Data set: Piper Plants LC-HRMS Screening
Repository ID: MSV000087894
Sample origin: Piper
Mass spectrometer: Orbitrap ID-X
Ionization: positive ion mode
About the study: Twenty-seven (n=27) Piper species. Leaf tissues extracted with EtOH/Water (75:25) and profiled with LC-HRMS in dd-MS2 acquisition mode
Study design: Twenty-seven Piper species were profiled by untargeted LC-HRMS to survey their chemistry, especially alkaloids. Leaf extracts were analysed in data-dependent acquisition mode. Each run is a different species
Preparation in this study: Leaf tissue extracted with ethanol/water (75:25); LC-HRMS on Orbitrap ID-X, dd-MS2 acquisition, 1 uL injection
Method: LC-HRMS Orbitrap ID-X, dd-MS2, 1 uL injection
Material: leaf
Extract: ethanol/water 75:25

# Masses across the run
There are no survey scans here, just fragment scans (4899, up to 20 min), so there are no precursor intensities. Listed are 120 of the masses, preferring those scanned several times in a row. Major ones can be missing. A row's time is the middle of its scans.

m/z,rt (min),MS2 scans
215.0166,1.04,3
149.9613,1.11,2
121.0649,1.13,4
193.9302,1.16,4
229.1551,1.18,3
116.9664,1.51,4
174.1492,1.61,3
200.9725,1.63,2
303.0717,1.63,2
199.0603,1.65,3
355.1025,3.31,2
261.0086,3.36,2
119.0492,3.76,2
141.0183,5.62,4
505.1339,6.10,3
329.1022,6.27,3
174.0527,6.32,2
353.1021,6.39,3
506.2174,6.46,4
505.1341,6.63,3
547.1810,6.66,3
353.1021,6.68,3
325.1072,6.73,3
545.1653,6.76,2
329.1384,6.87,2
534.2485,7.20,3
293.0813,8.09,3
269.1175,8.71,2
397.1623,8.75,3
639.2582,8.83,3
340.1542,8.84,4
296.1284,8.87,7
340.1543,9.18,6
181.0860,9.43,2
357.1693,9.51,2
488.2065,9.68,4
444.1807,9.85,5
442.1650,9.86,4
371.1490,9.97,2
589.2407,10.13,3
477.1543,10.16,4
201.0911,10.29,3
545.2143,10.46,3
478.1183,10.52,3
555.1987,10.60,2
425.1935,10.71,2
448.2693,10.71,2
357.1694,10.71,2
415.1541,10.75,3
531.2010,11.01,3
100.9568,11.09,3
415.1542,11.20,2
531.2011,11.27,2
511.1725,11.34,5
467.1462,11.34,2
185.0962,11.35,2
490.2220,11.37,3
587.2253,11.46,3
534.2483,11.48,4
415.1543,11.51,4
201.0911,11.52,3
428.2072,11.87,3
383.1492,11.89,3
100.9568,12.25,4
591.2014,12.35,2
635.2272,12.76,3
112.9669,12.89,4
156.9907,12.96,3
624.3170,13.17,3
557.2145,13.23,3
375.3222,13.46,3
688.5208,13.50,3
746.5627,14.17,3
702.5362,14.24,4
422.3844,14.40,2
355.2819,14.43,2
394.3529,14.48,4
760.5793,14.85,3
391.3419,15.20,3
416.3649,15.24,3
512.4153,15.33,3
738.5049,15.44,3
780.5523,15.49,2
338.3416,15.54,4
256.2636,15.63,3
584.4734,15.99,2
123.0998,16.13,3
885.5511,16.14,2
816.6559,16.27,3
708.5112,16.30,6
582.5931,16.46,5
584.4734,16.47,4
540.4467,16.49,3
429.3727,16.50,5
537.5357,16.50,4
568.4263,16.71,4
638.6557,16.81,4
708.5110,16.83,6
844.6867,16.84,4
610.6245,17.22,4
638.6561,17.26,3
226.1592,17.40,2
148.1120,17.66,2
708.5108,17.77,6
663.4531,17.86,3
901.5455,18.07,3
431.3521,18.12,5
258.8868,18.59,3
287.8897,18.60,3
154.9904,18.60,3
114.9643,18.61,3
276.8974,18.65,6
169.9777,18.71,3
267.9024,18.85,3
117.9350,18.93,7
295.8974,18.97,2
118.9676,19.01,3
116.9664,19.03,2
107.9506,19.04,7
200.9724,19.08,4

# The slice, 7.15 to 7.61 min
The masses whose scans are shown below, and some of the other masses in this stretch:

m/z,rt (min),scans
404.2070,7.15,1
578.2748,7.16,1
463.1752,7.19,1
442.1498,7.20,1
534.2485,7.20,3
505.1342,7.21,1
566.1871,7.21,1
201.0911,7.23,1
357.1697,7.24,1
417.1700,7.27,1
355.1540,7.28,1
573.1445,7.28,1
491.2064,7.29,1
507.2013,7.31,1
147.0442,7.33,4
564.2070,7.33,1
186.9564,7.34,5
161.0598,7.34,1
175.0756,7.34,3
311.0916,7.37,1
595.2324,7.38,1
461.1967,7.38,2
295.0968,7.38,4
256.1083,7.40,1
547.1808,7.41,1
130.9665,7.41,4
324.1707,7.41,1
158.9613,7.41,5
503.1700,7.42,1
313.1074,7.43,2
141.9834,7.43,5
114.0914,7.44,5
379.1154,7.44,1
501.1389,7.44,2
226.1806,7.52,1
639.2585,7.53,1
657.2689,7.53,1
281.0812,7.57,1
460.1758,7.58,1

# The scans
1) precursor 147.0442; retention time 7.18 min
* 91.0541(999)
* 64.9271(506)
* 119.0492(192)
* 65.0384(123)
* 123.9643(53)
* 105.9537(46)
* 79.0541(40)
Ion formula C9H7O2+; adduct and structure open.
Fragment ions:
- 119.0492 C8H7O+
- 91.0541 C7H7+
- 65.0384 C5H5+

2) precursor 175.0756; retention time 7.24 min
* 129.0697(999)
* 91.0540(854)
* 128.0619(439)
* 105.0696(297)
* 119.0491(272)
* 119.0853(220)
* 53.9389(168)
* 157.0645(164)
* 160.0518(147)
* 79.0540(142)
Ion formula C11H11O2+; adduct and structure open.
Fragment ions:
- 160.0518 C10H8O2+•
- 157.0645 C11H9O+
- 129.0697 C10H9+
- 128.0619 C10H8+•
- 119.0853 C9H11+
- 119.0491 C8H7O+
- 105.0696 C8H9+
- 91.0540 C7H7+
- 79.0540 C6H7+

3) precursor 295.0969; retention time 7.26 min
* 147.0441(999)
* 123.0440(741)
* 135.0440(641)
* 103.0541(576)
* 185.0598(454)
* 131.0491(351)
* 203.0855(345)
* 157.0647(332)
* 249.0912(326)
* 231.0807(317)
Ion formula C18H15O4+; adduct and structure open.
Fragment ions:
- 249.0912 C17H13O2+
- 231.0807 C17H11O+
- 203.0855 C16H11+
- 185.0598 C12H9O2+
- 157.0647 C11H9O+
- 147.0441 C9H7O2+
- 135.0440 C8H7O2+
- 131.0491 C9H7O+
- 123.0440 C7H7O2+
- 103.0541 C8H7+

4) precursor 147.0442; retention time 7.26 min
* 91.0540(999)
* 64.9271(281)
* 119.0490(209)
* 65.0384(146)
Ion formula C9H7O2+; adduct and structure open.
Fragment ions:
- 119.0490 C8H7O+
- 91.0540 C7H7+
- 65.0384 C5H5+

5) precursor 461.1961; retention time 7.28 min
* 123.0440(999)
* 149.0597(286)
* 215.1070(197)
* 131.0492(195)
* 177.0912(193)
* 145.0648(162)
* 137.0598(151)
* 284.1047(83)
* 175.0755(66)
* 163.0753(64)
Level 4: C28H29O6+.
Fragment ions:
- 215.1070 C14H15O2+
- 177.0912 C11H13O2+
- 175.0755 C11H11O2+
- 163.0753 C10H11O2+
- 149.0597 C9H9O2+
- 145.0648 C10H9O+
- 137.0598 C8H9O2+
- 131.0492 C9H7O+
- 123.0440 C7H7O2+

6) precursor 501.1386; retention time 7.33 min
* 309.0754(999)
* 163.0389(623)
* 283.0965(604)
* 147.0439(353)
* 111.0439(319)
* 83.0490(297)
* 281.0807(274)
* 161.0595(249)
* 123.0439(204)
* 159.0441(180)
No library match. Formula candidates: C25H25O11+, score 0.80. If C25H25O11+: assigned product ions: 309.0754 C18H13O5+, 283.0965 C17H15O4+, 281.0807 C17H13O4+, 163.0389 C9H7O3+, 161.0595 C10H9O2+, 159.0441 C10H7O2+, 147.0439 C9H7O2+, 123.0439 C7H7O2+, 111.0439 C6H7O2+, 83.0490 C5H7O+.

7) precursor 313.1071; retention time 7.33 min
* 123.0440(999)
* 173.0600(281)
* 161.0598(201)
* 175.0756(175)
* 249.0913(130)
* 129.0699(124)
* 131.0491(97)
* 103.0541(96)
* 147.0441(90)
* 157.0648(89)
Ion formula C18H17O5+; adduct and structure open.
Fragment ions:
- 249.0913 C17H13O2+
- 175.0756 C11H11O2+
- 173.0600 C11H9O2+
- 161.0598 C10H9O2+
- 157.0648 C11H9O+
- 147.0441 C9H7O2+
- 131.0491 C9H7O+
- 129.0699 C10H9+
- 123.0440 C7H7O2+
- 103.0541 C8H7+

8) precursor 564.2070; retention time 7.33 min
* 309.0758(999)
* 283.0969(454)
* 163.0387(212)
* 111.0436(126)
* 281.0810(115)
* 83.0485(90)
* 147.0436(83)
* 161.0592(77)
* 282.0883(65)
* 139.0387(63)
Best ion formula, uncertain: C27H34NO12+.
Fragment ions:
- 309.0758 C18H13O5+
- 283.0969 C17H15O4+
- 281.0810 C17H13O4+
- 163.0387 C9H7O3+
- 161.0592 C10H9O2+
- 147.0436 C9H7O2+
- 139.0387 C7H7O3+
- 111.0436 C6H7O2+
- 83.0485 C5H7O+

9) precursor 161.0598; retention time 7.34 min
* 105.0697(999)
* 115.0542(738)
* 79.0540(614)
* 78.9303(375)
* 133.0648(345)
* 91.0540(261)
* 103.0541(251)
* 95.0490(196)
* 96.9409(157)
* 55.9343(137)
Ion formula C10H9O2+; adduct and structure open.
Fragment ions:
- 133.0648 C9H9O+
- 115.0542 C9H7+
- 105.0697 C8H9+
- 103.0541 C8H7+
- 95.0490 C6H7O+
- 91.0540 C7H7+
- 79.0540 C6H7+

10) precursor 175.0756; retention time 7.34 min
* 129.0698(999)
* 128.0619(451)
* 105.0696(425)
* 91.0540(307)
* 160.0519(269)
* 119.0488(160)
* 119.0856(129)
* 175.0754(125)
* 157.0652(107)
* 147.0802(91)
Ion formula C11H11O2+; adduct and structure open.
Fragment ions:
- 175.0754 C11H11O2+ precursor
- 160.0519 C10H8O2+•
- 157.0652 C11H9O+
- 147.0802 C10H11O+
- 129.0698 C10H9+
- 128.0619 C10H8+•
- 119.0856 C9H11+
- 119.0488 C8H7O+
- 105.0696 C8H9+
- 91.0540 C7H7+

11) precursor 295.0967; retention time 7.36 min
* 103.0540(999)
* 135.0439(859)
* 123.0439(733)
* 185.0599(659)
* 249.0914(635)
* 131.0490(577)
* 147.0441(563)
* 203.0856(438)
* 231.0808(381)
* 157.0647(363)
Ion formula C18H15O4+; adduct and structure open.
Fragment ions:
- 249.0914 C17H13O2+
- 231.0808 C17H11O+
- 203.0856 C16H11+
- 185.0599 C12H9O2+
- 157.0647 C11H9O+
- 147.0441 C9H7O2+
- 135.0439 C8H7O2+
- 131.0490 C9H7O+
- 123.0439 C7H7O2+
- 103.0540 C8H7+

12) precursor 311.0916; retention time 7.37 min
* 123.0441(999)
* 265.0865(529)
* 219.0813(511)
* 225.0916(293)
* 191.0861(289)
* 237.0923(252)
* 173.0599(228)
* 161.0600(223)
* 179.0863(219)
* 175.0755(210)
Likely formula C18H14O5 ([M+H]+, ion C18H15O5+).
Fragment ions:
- 265.0865 C17H13O3+
- 225.0916 C15H13O2+
- 191.0861 C15H11+
- 179.0863 C14H11+
- 175.0755 C11H11O2+
- 173.0599 C11H9O2+
- 161.0600 C10H9O2+
- 123.0441 C7H7O2+

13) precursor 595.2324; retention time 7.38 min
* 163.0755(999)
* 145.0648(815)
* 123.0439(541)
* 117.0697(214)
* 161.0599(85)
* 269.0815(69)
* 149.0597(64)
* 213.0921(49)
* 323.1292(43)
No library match. No formula scored well. Small ions: 123.0439 C7H7O2+, 117.0697 C9H9+.

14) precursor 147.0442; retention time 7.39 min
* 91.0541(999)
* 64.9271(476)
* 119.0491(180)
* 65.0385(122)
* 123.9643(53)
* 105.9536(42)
Ion formula C9H7O2+; adduct and structure open.
Fragment ions:
- 119.0491 C8H7O+
- 91.0541 C7H7+
- 65.0385 C5H5+

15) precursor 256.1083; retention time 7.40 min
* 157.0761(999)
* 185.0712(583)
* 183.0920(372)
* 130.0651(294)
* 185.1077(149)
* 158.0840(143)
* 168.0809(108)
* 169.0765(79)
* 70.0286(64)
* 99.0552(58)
Ion formula C14H14N3O2+; adduct and structure open.
Fragment ions:
- 185.1077 C12H13N2+
- 185.0712 C11H9N2O+
- 183.0920 C12H11N2+
- 169.0765 C11H9N2+
- 168.0809 C12H10N+
- 158.0840 C10H10N2+•
- 157.0761 C10H9N2+
- 130.0651 C9H8N+
- 99.0552 C4H7N2O+
- 70.0286 C3H4NO+

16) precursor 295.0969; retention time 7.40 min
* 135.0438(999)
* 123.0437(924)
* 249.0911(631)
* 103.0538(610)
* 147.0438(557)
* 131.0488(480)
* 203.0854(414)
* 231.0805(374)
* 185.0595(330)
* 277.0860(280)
Ion formula C18H15O4+; adduct and structure open.
Fragment ions:
- 277.0860 C18H13O3+
- 249.0911 C17H13O2+
- 231.0805 C17H11O+
- 203.0854 C16H11+
- 185.0595 C12H9O2+
- 147.0438 C9H7O2+
- 135.0438 C8H7O2+
- 131.0488 C9H7O+
- 123.0437 C7H7O2+
- 103.0538 C8H7+

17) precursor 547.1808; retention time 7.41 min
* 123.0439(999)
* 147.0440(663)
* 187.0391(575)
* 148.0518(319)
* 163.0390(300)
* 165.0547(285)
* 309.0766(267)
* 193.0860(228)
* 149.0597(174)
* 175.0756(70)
Ion formula C27H31O12+; adduct and structure open.
Fragment ions:
- 193.0860 C11H13O3+
- 187.0391 C11H7O3+
- 175.0756 C11H11O2+
- 165.0547 C9H9O3+
- 163.0390 C9H7O3+
- 149.0597 C9H9O2+
- 148.0518 C9H8O2+•
- 147.0440 C9H7O2+
- 123.0439 C7H7O2+

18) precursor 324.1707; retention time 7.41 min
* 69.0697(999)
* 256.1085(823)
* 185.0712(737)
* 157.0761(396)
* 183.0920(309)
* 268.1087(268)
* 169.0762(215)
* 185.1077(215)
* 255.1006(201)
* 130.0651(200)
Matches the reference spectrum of neoechinulin A. Formula C19H21N3O2, ion [M+H]+, structure O=C1NC(C)C(=O)NC1=Cc1c(C(C)(C)C=C)[nH]c2ccccc12. The spectrum does not separate it from C=CC(C)(C)c1[nH]c2ccccc2c1Cc1[nH]c(=O)c(C)nc1O. (Organic acids and derivatives / Carboxylic acids and derivatives).
Fragment ions:
- 268.1087 C15H14N3O2+
- 256.1085 C14H14N3O2+
- 255.1006 C14H13N3O2+•
- 185.1077 C12H13N2+
- 185.0712 C11H9N2O+
- 183.0920 C12H11N2+
- 169.0762 C11H9N2+
- 157.0761 C10H9N2+
- 130.0651 C9H8N+
- 69.0697 C5H9+

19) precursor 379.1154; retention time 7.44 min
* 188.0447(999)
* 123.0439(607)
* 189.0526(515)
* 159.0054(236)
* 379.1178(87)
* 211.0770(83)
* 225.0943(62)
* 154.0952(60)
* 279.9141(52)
Best ion formula, uncertain: C20H20NaO6+.
Fragment ions:
- 379.1178 C20H20NaO6+ precursor
- 189.0526 C9H10NaO3+
- 188.0447 C9H9NaO3+•
- 159.0054 C7H4NaO3+
- 123.0439 C7H7O2+

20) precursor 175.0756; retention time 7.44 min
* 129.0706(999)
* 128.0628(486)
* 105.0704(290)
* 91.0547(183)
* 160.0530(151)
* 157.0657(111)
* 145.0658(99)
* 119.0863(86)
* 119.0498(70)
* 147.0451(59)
Ion formula C11H11O2+; adduct and structure open. This ion alone may not settle the call.
Fragment ions:
- 129.0706 C10H9+
- 128.0628 C10H8+•
- 119.0863 C9H11+
- 119.0498 C8H7O+
- 105.0704 C8H9+
- 91.0547 C7H7+

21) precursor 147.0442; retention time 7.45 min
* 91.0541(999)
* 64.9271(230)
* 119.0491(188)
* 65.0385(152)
Ion formula C9H7O2+; adduct and structure open.
Fragment ions:
- 119.0491 C8H7O+
- 91.0541 C7H7+
- 65.0385 C5H5+

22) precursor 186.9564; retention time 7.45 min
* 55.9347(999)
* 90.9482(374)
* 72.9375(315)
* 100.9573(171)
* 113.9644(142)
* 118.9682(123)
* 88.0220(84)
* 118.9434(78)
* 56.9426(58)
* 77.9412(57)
Likely inorganic or metal-containing ion.

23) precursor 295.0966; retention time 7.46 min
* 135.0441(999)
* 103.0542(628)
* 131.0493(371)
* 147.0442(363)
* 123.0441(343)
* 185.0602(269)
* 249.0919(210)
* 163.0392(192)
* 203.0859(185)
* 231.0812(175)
Ion formula C18H15O4+; adduct and structure open.
Fragment ions:
- 203.0859 C16H11+
- 185.0602 C12H9O2+
- 163.0392 C9H7O3+
- 147.0442 C9H7O2+
- 135.0441 C8H7O2+
- 131.0493 C9H7O+
- 123.0441 C7H7O2+
- 103.0542 C8H7+

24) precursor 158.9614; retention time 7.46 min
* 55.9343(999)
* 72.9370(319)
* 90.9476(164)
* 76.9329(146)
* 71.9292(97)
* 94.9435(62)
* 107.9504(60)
Likely salt cluster ion.

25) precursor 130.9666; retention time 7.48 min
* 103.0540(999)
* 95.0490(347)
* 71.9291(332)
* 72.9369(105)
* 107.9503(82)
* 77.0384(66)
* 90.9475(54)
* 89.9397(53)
Likely inorganic or metal-containing ion. This scan alone may not settle the call.

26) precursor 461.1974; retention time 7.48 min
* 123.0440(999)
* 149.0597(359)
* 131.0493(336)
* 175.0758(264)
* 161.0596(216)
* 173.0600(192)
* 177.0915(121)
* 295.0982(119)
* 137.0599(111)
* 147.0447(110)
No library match. No formula scored well. Small ions: 137.0599 C8H9O2+, 123.0440 C7H7O2+.

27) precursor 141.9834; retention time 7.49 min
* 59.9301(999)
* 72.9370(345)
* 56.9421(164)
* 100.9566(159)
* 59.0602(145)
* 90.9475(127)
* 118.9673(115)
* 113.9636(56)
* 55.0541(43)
Likely inorganic or metal-containing ion.

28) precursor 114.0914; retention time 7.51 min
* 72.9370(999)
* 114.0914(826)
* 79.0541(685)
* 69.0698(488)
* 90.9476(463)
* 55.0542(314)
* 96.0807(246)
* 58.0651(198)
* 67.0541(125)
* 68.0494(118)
Likely formula C6H11NO ([M+H]+, ion C6H12NO+).
Candidates, with the chance of each:
- Caprolactam, OC1=NCCCCC1 as [M+H]+ (12%)
- Aminocaproic acid, NCCCCCC(=O)O as [M+H-H2O]+ (4%)
- Leucine, CC(C)CC(N)C(=O)O as [M+H-H2O]+ (4%)
- 3-iminohexan-2-one, CCCC(=N)C(C)=O as [M+H]+ (3%)
- something else (77%)
Fragment ions:
- 114.0914 C6H12NO+ precursor
- 96.0807 C6H10N+
- 79.0541 C6H7+
- 69.0698 C5H9+
- 68.0494 C4H6N+
- 67.0541 C5H7+
- 58.0651 C3H8N+
- 55.0542 C4H7+

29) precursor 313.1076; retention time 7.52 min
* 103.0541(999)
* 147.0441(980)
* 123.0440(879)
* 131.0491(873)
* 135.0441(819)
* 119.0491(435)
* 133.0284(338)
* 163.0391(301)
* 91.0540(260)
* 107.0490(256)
Ion formula C18H17O5+; adduct and structure open.
Fragment ions:
- 163.0391 C9H7O3+
- 147.0441 C9H7O2+
- 135.0441 C8H7O2+
- 133.0284 C8H5O2+
- 131.0491 C9H7O+
- 123.0440 C7H7O2+
- 119.0491 C8H7O+
- 107.0490 C7H7O+
- 103.0541 C8H7+
- 91.0540 C7H7+

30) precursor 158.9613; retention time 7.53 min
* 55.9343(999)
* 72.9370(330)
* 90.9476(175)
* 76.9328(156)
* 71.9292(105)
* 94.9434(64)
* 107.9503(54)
Likely salt cluster ion.

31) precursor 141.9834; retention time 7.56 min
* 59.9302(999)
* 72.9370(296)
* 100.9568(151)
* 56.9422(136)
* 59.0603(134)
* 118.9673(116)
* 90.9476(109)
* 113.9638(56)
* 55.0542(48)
Likely inorganic or metal-containing ion.

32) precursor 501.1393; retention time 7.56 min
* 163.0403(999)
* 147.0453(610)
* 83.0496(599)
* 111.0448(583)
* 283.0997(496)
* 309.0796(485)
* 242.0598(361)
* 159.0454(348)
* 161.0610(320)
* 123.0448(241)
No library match. No formula scored well. Small ions: 83.0496 C5H7O+.

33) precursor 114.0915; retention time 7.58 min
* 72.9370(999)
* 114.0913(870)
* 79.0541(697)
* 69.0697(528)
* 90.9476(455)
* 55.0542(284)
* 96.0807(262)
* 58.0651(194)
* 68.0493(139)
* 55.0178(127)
Likely formula C6H11NO ([M+H]+, ion C6H12NO+).
Candidates, with the chance of each:
- Caprolactam, OC1=NCCCCC1 as [M+H]+ (12%)
- Aminocaproic acid, NCCCCCC(=O)O as [M+H-H2O]+ (4%)
- Leucine, CC(C)CC(N)C(=O)O as [M+H-H2O]+ (4%)
- 3-iminohexan-2-one, CCCC(=N)C(C)=O as [M+H]+ (3%)
- something else (77%)
Fragment ions:
- 114.0913 C6H12NO+ precursor
- 96.0807 C6H10N+
- 79.0541 C6H7+
- 69.0697 C5H9+
- 68.0493 C4H6N+
- 58.0651 C3H8N+
- 55.0542 C4H7+
- 55.0178 C3H3O+

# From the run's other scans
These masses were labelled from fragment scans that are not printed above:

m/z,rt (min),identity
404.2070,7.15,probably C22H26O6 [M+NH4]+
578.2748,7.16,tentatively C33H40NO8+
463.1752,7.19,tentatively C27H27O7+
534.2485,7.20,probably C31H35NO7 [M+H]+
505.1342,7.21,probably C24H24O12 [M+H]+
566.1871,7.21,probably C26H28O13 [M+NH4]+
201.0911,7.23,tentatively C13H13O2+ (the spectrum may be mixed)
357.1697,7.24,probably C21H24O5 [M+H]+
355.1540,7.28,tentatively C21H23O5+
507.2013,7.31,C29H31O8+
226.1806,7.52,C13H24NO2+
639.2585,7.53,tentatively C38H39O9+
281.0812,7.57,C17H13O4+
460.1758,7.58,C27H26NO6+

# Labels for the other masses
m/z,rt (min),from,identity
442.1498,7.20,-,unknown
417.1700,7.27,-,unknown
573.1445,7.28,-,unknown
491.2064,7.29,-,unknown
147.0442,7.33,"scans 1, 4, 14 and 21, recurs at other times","C9H7O2+ (perhaps background, or a peak's tail)"
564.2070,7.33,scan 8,tentatively C27H34NO12+
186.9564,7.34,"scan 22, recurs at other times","probably an inorganic or metal-containing ion (perhaps background, or a peak's tail)"
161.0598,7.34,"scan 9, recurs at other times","C10H9O2+ (perhaps background, or a peak's tail)"
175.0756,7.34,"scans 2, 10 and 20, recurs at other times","C11H11O2+ (perhaps background, or a peak's tail)"
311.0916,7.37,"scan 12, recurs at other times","probably C18H14O5 [M+H]+ (perhaps background, or a peak's tail)"
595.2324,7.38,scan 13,unknown
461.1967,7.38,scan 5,C28H29O6+
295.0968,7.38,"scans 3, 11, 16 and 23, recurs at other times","C18H15O4+ (perhaps background, or a peak's tail)"
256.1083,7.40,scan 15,C14H14N3O2+
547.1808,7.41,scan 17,C27H31O12+
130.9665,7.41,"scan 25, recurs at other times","probably an inorganic or metal-containing ion (perhaps background, or a peak's tail)"
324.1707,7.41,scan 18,"putatively neoechinulin A or an isomer, C19H21N3O2 [M+H]+"
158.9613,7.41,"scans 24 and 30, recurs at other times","probably a salt cluster ion (perhaps background, or a peak's tail)"
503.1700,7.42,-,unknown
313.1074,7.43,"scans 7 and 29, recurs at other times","C18H17O5+ (perhaps background, or a peak's tail)"
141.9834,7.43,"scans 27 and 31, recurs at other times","probably an inorganic or metal-containing ion (perhaps background, or a peak's tail)"
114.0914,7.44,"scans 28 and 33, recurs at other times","probably C6H11NO [M+H]+ (perhaps background, or a peak's tail)"
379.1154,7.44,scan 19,tentatively C20H20NaO6+
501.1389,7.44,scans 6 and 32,unknown
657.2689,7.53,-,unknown